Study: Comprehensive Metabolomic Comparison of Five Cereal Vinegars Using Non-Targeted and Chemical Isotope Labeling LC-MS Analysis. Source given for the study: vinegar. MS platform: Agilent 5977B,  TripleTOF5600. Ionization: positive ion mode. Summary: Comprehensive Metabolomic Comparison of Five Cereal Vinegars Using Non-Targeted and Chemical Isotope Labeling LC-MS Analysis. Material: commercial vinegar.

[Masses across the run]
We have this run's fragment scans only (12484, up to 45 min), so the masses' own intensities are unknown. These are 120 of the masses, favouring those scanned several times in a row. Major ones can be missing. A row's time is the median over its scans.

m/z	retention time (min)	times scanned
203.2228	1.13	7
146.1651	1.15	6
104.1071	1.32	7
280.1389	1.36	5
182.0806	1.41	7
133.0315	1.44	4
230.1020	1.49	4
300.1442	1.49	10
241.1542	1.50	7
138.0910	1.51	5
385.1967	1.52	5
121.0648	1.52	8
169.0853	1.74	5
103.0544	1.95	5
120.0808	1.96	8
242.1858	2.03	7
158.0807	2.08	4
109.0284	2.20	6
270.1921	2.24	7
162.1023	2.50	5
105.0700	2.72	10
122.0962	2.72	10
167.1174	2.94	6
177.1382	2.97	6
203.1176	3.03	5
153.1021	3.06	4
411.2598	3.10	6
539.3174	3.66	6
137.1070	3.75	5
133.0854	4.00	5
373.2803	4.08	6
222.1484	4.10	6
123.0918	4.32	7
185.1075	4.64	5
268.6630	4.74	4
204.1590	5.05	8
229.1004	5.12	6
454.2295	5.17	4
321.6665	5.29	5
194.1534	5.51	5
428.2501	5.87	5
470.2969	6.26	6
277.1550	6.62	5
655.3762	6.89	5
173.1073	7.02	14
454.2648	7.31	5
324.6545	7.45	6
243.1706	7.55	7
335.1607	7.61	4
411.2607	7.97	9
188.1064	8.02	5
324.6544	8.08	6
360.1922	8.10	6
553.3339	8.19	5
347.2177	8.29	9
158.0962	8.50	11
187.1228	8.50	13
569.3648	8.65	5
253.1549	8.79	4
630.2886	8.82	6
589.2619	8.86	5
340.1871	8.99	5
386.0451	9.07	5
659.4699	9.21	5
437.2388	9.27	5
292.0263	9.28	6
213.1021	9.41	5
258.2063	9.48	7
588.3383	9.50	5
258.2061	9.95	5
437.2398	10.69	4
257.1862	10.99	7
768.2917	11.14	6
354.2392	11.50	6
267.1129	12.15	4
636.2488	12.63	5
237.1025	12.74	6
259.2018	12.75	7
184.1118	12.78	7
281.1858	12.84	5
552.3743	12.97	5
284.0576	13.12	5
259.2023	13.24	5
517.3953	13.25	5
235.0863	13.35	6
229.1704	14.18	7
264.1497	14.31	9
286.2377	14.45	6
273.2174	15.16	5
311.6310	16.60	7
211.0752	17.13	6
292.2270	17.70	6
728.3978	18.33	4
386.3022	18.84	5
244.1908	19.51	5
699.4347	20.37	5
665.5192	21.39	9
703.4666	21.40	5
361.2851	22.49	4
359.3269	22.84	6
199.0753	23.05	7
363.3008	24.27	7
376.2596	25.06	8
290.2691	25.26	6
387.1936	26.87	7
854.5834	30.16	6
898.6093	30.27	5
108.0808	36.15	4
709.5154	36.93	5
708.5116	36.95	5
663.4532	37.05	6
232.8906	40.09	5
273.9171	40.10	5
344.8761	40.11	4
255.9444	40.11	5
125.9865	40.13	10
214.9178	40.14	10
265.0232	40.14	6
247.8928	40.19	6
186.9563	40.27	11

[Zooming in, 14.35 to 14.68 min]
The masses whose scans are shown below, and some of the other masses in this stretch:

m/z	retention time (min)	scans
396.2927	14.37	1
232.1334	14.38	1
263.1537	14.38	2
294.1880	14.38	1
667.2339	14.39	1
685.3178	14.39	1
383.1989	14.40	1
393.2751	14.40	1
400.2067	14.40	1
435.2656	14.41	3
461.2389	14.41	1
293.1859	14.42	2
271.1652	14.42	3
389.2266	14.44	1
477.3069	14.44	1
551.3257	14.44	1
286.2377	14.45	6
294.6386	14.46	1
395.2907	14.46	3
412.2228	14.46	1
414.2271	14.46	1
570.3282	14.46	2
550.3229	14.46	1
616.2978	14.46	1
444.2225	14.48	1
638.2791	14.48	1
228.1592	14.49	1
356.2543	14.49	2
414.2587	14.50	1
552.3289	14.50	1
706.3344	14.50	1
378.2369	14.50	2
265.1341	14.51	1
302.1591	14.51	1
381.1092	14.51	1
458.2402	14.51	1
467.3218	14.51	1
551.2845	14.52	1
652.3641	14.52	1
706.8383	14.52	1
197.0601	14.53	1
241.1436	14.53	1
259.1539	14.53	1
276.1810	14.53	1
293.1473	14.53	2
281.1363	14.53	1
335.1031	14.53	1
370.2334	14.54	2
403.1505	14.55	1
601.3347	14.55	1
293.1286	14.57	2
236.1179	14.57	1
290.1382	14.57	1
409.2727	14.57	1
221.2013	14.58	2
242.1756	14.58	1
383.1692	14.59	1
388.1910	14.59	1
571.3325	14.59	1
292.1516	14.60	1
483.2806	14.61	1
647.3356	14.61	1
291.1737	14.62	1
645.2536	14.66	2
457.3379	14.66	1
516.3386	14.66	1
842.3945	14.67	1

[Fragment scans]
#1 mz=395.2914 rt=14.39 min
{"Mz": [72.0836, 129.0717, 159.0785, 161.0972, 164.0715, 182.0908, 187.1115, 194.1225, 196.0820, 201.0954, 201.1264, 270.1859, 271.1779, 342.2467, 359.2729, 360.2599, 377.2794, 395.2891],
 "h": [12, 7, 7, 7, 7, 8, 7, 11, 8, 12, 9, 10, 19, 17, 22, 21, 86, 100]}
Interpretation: Composition C22H39N2O4+; not identified further. A better scan would help confirm this. Estimated probability 0.91.
Peak assignments: 395.2891: C22H39N2O4+ precursor; 377.2794: C22H37N2O3+ (loss of H2O); 201.1264: C14H17O+; 187.1115: C13H15O+; 164.0715: C9H10NO2+; 161.0972: C11H13O+

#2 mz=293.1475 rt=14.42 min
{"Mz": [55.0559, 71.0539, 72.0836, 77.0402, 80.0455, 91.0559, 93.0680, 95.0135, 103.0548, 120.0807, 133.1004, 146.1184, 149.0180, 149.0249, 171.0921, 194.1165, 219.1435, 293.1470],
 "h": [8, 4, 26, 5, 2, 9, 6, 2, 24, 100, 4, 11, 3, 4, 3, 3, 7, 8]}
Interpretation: Ion C13H22N2NaO4+, likely [M+Na]+ of C13H22N2O4; structure open. Another ion of the same compound would help confirm this. Estimated probability 0.83.
Peak assignments: 293.1470: C13H22N2NaO4+ precursor; 146.1184: C7H16NO2+ (loss of C6H6NNaO2); 133.1004: C10H13+ (loss of C3H9N2NaO4); 120.0807: C8H10N+ (loss of C5H12NNaO4); 103.0548: C8H7+

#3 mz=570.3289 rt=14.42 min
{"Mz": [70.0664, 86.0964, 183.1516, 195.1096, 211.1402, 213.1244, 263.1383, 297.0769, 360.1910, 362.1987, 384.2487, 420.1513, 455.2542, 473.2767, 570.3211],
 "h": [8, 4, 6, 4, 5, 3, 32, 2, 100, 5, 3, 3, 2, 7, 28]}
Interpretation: Ion C30H44N5O6+, likely [M+H]+ of C30H43N5O6; structure open. Estimated probability 0.95. Class: Polypeptides.
Peak assignments: 473.2767: C25H37N4O5+ (loss of C5H7NO); 360.1910: C19H26N3O4+; 263.1383: C14H19N2O3+; 211.1402: C6H19N4O4+; 195.1096: C5H15N4O4+; 86.0964: C5H12N+
Candidates for C30H43N5O6 [M+H]+, with the chance of each: 24% CC(C)CC(N)C(=O)N1CCCC1C(=O)N1CCCC1C(=O)N1CCCC1C(=O)NC(Cc1ccccc1)C(=O)O; 5% CCC(C)C(NC(=O)C1CCCN1)C(=O)N1CCCC1C(=O)N1CCCC1C(=O)NC(Cc1ccccc1)C(=O)O (in silico); 3% CCC(C)C(N)C(=O)N1CCCC1C(=O)N1CCCC1C(=O)N1CCCC1C(=O)NC(Cc1ccccc1)C(=O)O (in silico); 68% something else

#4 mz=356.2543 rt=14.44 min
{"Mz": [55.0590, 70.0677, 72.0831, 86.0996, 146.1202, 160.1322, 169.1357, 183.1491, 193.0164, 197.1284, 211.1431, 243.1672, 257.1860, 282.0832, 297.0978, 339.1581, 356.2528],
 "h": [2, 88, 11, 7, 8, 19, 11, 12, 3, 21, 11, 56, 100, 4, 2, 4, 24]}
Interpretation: Composition C18H34N3O4+; not identified further. A better scan would help confirm this.

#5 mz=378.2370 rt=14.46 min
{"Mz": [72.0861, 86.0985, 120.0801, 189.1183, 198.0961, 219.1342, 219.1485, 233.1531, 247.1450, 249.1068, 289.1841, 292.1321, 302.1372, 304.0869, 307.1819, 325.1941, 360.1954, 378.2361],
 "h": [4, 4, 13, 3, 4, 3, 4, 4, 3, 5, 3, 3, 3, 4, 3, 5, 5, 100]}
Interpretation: Composition C18H33N3NaO4+; not identified further. Another ion of the same compound would help confirm this.

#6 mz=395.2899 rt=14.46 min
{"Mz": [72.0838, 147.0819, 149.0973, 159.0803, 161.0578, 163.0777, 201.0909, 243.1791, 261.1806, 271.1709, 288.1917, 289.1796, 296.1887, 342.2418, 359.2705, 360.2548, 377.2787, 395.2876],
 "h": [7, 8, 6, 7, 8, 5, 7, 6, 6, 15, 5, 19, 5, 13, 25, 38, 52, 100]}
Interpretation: Composition C22H39N2O4+; not identified further. Estimated probability 0.93.
Peak assignments: 395.2876: C22H39N2O4+ precursor; 377.2787: C22H37N2O3+ (loss of H2O); 360.2548: C22H34NO3+ (loss of H2O + NH3); 359.2705: C22H35N2O2+ (loss of 2 H2O); 342.2418: C22H32NO2+ (loss of 2 H2O + NH3); 261.1806: C12H25N2O4+ (loss of C10H14); 201.0909: C13H13O2+; 159.0803: C11H11O+; 149.0973: C10H13O+

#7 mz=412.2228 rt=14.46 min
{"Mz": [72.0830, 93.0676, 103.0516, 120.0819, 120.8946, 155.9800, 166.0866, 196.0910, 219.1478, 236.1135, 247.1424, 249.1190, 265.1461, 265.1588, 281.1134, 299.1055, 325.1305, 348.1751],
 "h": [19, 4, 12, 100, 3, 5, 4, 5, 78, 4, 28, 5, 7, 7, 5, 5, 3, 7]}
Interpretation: Ion C23H30N3O4+, likely [M+H]+ of C23H29N3O4; structure open. Estimated probability 0.96.
Peak assignments: 265.1588: C19H21O+ (loss of C4H9N3O3); 247.1424: C14H19N2O2+ (loss of C9H11NO2); 219.1478: C13H19N2O+ (loss of C10H11NO3); 166.0866: C9H12NO2+; 120.0819: C8H10N+

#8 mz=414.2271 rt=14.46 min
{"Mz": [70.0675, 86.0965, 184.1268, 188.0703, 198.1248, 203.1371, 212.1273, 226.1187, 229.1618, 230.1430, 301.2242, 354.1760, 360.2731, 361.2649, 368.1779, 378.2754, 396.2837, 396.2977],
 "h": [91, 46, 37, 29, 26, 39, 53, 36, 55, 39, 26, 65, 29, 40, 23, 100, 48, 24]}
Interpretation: By mass alone: 86.0965 C5H12N+. Often a marker: 86.0965 (leucine or isoleucine immonium); isomers are possible.

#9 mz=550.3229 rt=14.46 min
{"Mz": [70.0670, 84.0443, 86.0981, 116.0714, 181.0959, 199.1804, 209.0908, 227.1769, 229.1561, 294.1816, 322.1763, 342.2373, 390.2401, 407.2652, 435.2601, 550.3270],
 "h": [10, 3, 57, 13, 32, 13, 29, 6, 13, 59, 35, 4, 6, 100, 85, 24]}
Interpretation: Ion C27H44N5O7+, likely [M+H]+ of C27H43N5O7; structure open. Estimated probability 0.93. Class: Polypeptides.
Peak assignments: 550.3270: C27H44N5O7+ precursor; 435.2601: C22H35N4O5+ (loss of C5H9NO2); 407.2652: C21H35N4O4+ (loss of C6H9NO3); 322.1763: C16H24N3O4+; 294.1816: C15H24N3O3+; 229.1561: C11H21N2O3+; 227.1769: C12H23N2O2+; 199.1804: C11H23N2O+; 116.0714: C5H10NO2+
Candidates for C27H43N5O7 [M+H]+, with the chance of each: 11% CCC(C)C(NC(=O)C1CCCN1C(=O)C1CCC(=O)N1)C(=O)NC(C(=O)N1CCCC1C(=O)O)C(C)CC (in silico); 89% something else

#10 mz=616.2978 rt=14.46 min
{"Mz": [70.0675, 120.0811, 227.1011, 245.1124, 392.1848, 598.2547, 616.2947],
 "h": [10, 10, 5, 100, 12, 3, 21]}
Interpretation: Ion C30H42N5O9+, likely [M+H]+ of C30H41N5O9; structure open. Estimated probability 0.97. Class: Polypeptides.
Peak assignments: 616.2947: C30H42N5O9+ precursor; 392.1848: C24H26NO4+; 245.1124: C10H17N2O5+; 120.0811: C8H10N+
Candidates for C30H41N5O9 [M+H]+, with the chance of each: 10% CCC(C)C(NC(=O)C1CCC(=O)N1)C(=O)NC(Cc1ccccc1)C(=O)N1CCCC1C(=O)NC(CCC(=O)O)C(=O)O (in silico); 3% CC(C)CC(NC(=O)C1CCC(=O)N1)C(=O)NC(Cc1ccccc1)C(=O)N1CCCC1C(=O)NC(CCC(=O)O)C(=O)O (in silico); 87% something else

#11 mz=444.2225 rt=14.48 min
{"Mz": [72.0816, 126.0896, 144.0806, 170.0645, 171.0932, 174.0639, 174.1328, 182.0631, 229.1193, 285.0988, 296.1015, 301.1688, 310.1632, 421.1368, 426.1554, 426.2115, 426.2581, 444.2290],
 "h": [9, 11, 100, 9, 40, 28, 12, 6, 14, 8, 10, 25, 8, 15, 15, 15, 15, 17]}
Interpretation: Precursor loses H2O to 426.2115. By mass alone: 144.0806 C10H10N+, 72.0816 C4H10N+.

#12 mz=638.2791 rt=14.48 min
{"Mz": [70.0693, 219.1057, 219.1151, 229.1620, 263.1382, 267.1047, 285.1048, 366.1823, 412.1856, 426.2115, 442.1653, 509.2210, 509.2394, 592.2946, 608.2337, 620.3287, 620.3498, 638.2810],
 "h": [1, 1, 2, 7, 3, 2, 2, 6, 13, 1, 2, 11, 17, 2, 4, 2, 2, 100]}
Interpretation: Comes out with scan 10, and the two masses fit one molecule, C30H41N5O9, as [M+H]+ there and [M+Na]+ here. That would make the ion C30H41N5NaO9+.
Peak assignments: 638.2810: C30H41N5NaO9+ precursor; 608.2337: C28H35N5NaO9+ (loss of C2H6); 229.1620: C8H22N4NaO2+; 219.1057: C5H16N4NaO4+

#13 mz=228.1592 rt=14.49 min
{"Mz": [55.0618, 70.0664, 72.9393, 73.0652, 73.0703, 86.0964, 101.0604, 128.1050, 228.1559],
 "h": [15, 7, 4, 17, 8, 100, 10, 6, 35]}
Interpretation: Composition C12H22NO3+; not identified further. Estimated probability 0.98.
Peak assignments: 101.0604: C5H9O2+ (loss of C7H13NO); 86.0964: C5H12N+ (loss of C7H10O3); 73.0652: C4H9O+ (loss of C8H13NO2)

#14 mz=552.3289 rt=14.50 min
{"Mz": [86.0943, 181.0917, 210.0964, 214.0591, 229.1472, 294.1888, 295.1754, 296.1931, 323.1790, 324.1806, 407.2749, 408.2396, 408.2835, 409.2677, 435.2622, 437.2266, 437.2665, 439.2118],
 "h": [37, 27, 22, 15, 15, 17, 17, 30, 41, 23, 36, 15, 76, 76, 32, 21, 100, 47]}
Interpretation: Tentative composition C27H44N5O7+. The selected precursor is its M+2 isotope peak. Estimated probability 0.74.

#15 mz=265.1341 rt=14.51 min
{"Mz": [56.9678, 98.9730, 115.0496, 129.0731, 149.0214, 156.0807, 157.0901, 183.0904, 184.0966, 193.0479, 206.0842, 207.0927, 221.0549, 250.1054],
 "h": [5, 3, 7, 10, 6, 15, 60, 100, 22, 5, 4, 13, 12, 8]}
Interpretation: Tentative composition C17H17N2O+. Estimated probability 0.66.
Peak assignments: 207.0927: C14H11N2+ (loss of C3H6O); 183.0904: C12H11N2+ (loss of C5H6O); 156.0807: C11H10N+ (loss of C6H7NO)

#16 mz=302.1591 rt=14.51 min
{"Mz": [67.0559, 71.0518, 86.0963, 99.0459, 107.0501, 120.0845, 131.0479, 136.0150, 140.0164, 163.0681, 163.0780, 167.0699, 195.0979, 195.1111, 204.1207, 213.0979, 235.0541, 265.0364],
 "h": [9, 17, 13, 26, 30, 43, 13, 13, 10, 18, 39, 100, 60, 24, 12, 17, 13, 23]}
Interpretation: By mass alone: 107.0501 C7H7O+, 86.0963 C5H12N+.

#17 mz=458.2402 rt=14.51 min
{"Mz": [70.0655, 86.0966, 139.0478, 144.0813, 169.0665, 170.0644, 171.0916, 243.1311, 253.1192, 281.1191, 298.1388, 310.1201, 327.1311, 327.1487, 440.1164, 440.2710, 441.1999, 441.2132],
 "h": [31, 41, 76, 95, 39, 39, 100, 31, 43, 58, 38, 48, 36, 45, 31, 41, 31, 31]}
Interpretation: Precursor loses NH3 to 441.2132. By mass alone: 144.0813 C10H10N+, 86.0966 C5H12N+, 70.0655 C4H8N+. Often a marker: 86.0966 (leucine or isoleucine immonium), 70.0655 (proline immonium); isomers are possible.

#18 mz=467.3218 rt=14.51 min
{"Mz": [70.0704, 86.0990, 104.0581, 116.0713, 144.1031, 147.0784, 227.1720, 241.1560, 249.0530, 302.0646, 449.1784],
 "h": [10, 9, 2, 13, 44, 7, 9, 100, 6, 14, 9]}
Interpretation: By mass alone: 144.1031 C7H14NO2+, 116.0713 C5H10NO2+.

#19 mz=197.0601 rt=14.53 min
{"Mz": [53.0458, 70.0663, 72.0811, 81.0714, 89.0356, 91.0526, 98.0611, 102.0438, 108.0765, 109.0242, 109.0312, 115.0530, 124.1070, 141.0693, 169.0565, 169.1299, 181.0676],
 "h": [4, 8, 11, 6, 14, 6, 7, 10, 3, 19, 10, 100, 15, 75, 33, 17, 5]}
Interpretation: Tentative composition C13H9O2+. Estimated probability 0.89.
Peak assignments: 141.0693: C11H9+ (loss of C2O2); 115.0530: C9H7+ (loss of C4H2O2)
Candidates for C13H8O2 [M+H]+, with the chance of each: 44% Xanthone, O=c1c2ccccc2oc2ccccc12; 6% O=c1c2ccccc2ccc2ccoc12; 3% 3-(1-hydroxynaphthalen-2-yl)prop-2-ynal, O=CC#Cc1ccc2ccccc2c1O; 47% something else

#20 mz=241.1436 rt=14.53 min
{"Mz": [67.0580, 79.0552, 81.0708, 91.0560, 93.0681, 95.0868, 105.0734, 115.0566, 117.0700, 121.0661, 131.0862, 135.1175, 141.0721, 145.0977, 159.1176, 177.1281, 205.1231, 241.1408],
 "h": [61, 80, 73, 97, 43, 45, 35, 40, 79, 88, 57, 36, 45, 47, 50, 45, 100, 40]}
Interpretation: Composition C13H21O4+; not identified further. Another ion of the same compound would help confirm this.

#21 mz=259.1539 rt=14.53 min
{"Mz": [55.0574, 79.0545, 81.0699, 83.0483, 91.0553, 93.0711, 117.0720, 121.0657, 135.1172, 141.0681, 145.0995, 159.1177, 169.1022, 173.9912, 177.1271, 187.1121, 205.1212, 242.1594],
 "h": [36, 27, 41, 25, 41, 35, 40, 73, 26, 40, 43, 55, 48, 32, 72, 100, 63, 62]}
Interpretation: Ion C13H23O5+, likely [M+H]+ of C13H22O5; structure open. Estimated probability 0.92.
Peak assignments: 205.1212: C13H17O2+ (loss of 3 H2O); 187.1121: C13H15O+; 177.1271: C12H17O+; 169.1022: C13H13+; 159.1177: C12H15+; 135.1172: C10H15+ (loss of C3H8O5); 121.0657: C8H9O+; 93.0711: C7H9+ (loss of C6H14O5); 91.0553: C7H7+; 83.0483: C5H7O+ (loss of C8H16O4); 81.0699: C6H9+ (loss of C7H14O5); 79.0545: C6H7+ (loss of C7H16O5)
Candidates for C13H22O5 [M+H]+, with the chance of each: 12% O=C(O)CCCCCCCCC(=O)CCC(=O)O (in silico); 4% 7-oxotridecanedioic acid, O=C(O)CCCCCC(=O)CCCCCC(=O)O; 84% something else

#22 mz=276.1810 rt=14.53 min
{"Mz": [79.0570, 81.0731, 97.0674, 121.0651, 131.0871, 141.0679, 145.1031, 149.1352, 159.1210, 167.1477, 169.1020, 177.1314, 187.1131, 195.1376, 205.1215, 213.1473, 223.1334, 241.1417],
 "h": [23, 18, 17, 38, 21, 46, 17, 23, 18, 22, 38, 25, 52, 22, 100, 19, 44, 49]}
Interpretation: Appears at about the same time as scan 21, and together they fit one molecule, C13H22O5, as [M+H]+ there and [M+NH4]+ here. That would make the ion C13H26NO5+.
Peak assignments: 241.1417: C13H21O4+ (loss of H2O + NH3); 223.1334: C13H19O3+ (loss of 2 H2O + NH3); 213.1473: C12H21O3+ (loss of CH5NO2); 205.1215: C13H17O2+; 195.1376: C12H19O2+; 187.1131: C13H15O+; 121.0651: C8H9O+

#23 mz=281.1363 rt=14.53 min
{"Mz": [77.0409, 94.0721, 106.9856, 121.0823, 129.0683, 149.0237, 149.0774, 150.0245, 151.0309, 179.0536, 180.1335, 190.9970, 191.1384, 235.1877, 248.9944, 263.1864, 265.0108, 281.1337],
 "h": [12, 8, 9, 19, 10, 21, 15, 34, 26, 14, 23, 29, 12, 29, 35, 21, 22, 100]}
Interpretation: Comes out with scan 21, and together they fit one molecule, C13H22O5, as [M+H]+ there and [M+Na]+ here. The ion is then C13H22NaO5+.

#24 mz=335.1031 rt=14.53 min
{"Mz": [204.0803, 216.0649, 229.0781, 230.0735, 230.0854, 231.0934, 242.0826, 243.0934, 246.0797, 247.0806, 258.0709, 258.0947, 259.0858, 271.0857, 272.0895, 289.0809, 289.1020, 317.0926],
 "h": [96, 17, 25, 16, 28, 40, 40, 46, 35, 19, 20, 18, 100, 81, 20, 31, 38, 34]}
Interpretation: Ion C19H15N2O4+, likely [M+H]+ of C19H14N2O4; structure open. Estimated probability 0.82.
Peak assignments: 317.0926: C19H13N2O3+ (loss of H2O); 271.0857: C18H11N2O+ (loss of CH2O2 + H2O); 259.0858: C17H11N2O+ (loss of C2H4O3); 246.0797: C16H10N2O+•; 243.0934: C17H11N2+ (loss of C2H4O4); 242.0826: C14H12NO3+ (loss of C5H3NO); 231.0934: C16H11N2+ (loss of C3H4O4); 230.0854: C16H10N2+•; 230.0735: C17H10O+•; 216.0649: C12H10NO3+ (loss of C7H5NO); 204.0803: C15H10N+ (loss of C4H5NO4)

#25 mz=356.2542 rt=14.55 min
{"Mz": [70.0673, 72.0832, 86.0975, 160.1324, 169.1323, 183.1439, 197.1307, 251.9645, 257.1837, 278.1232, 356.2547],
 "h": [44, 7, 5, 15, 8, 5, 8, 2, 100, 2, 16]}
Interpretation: Tentative composition C18H34N3O4+. A better scan would help confirm this.

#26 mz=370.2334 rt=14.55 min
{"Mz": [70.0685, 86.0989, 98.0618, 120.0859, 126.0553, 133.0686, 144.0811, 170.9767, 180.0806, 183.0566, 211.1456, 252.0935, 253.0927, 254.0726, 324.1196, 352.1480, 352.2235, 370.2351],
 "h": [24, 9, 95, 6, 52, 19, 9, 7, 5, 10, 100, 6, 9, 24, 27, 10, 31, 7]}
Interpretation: Tentative composition C18H32N3O5+. A better scan would help confirm this.

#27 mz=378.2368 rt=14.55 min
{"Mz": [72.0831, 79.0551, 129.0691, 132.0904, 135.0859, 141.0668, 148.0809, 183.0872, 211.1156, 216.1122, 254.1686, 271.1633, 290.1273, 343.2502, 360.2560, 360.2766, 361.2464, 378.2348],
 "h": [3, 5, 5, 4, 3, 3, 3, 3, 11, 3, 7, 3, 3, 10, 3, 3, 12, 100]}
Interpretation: By mass alone: 79.0551 C6H7+.

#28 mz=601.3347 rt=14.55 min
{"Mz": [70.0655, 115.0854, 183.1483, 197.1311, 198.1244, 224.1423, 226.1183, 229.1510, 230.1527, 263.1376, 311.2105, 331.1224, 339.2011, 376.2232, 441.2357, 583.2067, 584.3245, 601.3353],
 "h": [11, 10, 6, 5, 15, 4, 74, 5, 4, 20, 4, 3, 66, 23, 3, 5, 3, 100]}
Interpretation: Ion C30H45N6O7+, likely [M+H]+ of C30H44N6O7; structure open. Estimated probability 0.95.
Peak assignments: 601.3353: C30H45N6O7+ precursor; 376.2232: C20H30N3O4+; 331.1224: C12H19N4O7+; 226.1183: C10H16N3O3+; 224.1423: C16H18N+; 198.1244: C9H16N3O2+; 197.1311: C15H17+; 183.1483: C10H19N2O+; 70.0655: C4H8N+

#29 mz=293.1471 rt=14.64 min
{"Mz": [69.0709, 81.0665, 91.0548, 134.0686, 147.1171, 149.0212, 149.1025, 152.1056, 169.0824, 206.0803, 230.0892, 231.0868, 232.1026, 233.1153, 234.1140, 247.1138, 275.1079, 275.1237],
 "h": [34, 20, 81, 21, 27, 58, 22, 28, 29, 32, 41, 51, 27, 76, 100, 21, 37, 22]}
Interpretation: Ion C13H22N2NaO4+, likely [M+Na]+ of C13H22N2O4; structure open. Another ion of the same compound would help confirm this. Estimated probability 0.83.
Peak assignments: 234.1140: C13H16NO3+; 233.1153: C12H18NaO3+ (loss of CH4N2O); 169.0824: C7H14NaO3+ (loss of C6H8N2O); 152.1056: C7H15NNaO+ (loss of C6H7NO3); 149.0212: C6H6NaO3+ (loss of C7H16N2O); 147.1171: C11H15+ (loss of C2H7N2NaO4); 91.0548: C7H7+; 69.0709: C5H9+

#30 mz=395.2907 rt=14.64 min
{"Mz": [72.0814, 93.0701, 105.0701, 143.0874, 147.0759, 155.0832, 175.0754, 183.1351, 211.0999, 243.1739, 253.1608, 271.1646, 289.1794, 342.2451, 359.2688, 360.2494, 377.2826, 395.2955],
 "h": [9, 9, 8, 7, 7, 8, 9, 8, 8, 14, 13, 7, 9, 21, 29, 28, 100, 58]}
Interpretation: Ranked ion formulas (unconfirmed): C22H39N2O4+, score 0.96. Top candidate: [M+H]+ of C22H38N2O4. If C22H39N2O4+: assigned ions: 377.2826 C22H37N2O3+, 359.2688 C22H35N2O2+, 342.2451 C22H32NO2+, 271.1646 C13H23N2O4+, 175.0754 C11H11O2+, 147.0759 C5H11N2O3+, 105.0701 C8H9+, 93.0701 C7H9+, 72.0814 C4H10N+. Precursor loses H2O to 377.2826, 2 H2O to 359.2688.

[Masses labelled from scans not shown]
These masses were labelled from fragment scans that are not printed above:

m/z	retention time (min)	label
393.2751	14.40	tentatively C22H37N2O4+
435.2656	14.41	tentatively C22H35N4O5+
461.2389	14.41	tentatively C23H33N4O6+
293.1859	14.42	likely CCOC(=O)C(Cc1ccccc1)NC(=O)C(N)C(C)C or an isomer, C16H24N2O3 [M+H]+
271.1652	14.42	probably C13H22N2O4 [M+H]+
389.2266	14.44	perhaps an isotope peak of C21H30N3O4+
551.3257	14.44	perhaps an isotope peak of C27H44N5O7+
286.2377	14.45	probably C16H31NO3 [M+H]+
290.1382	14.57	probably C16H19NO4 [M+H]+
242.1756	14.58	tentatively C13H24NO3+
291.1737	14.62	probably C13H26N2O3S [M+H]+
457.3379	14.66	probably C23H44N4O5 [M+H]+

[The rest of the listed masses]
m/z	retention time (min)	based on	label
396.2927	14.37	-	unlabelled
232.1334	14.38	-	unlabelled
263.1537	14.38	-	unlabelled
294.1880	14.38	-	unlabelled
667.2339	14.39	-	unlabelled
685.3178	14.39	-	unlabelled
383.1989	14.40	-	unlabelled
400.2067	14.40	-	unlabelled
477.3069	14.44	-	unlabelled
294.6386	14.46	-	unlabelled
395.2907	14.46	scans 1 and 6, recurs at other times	probably C22H39N2O4+ (perhaps background, or a peak's tail)
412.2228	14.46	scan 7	probably C23H29N3O4 [M+H]+
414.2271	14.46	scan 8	unlabelled
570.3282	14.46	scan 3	probably C30H43N5O6 [M+H]+
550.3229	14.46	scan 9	probably C27H43N5O7 [M+H]+
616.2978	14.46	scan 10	probably C30H41N5O9 [M+H]+
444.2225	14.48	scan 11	unlabelled
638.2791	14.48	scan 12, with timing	probably [M+Na]+ of the molecule that gives 616.2978 (C30H41N5O9)
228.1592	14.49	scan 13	C12H22NO3+
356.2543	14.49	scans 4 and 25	probably C18H34N3O4+
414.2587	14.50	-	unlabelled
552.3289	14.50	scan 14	perhaps an isotope peak of C27H44N5O7+
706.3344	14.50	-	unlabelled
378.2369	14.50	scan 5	probably C18H33N3NaO4+
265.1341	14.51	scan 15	tentatively C17H17N2O+
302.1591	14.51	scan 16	unlabelled
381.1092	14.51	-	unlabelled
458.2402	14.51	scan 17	unlabelled
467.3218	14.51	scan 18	unlabelled
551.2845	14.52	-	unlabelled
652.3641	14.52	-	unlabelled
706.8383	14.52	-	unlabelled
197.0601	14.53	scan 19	tentatively C13H9O2+
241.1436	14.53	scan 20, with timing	probably [M+H-H2O]+ of the molecule that gives 259.1539 (C13H22O5)
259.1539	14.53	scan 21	probably C13H22O5 [M+H]+
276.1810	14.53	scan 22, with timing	probably [M+NH4]+ of the molecule that gives 259.1539 (C13H22O5)
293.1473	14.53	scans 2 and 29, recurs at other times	probably C13H22N2O4 [M+Na]+ (perhaps background, or a peak's tail)
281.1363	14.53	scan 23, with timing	probably [M+Na]+ of the molecule that gives 259.1539 (C13H22O5)
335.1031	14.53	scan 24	probably C19H14N2O4 [M+H]+
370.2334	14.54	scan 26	tentatively C18H32N3O5+
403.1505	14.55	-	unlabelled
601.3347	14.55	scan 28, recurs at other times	probably C30H44N6O7 [M+H]+ (perhaps background, or a peak's tail)
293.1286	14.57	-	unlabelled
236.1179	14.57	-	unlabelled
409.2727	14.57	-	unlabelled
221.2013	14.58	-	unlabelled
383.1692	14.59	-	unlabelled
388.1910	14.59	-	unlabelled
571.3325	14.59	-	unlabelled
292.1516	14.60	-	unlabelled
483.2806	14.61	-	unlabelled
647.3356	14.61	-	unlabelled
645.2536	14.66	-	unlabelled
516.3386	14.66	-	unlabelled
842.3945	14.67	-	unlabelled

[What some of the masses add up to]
- At 14.46 min, 2 masses probably come from one molecule, C30H41N5O9: 616.2978 [M+H]+ and 638.2791 [M+Na]+.
- At 14.53 min, 4 masses probably come from one molecule, C13H22O5: 259.1539 [M+H]+, 281.1363 [M+Na]+, 276.1810 [M+NH4]+ and 241.1436 [M+H-H2O]+.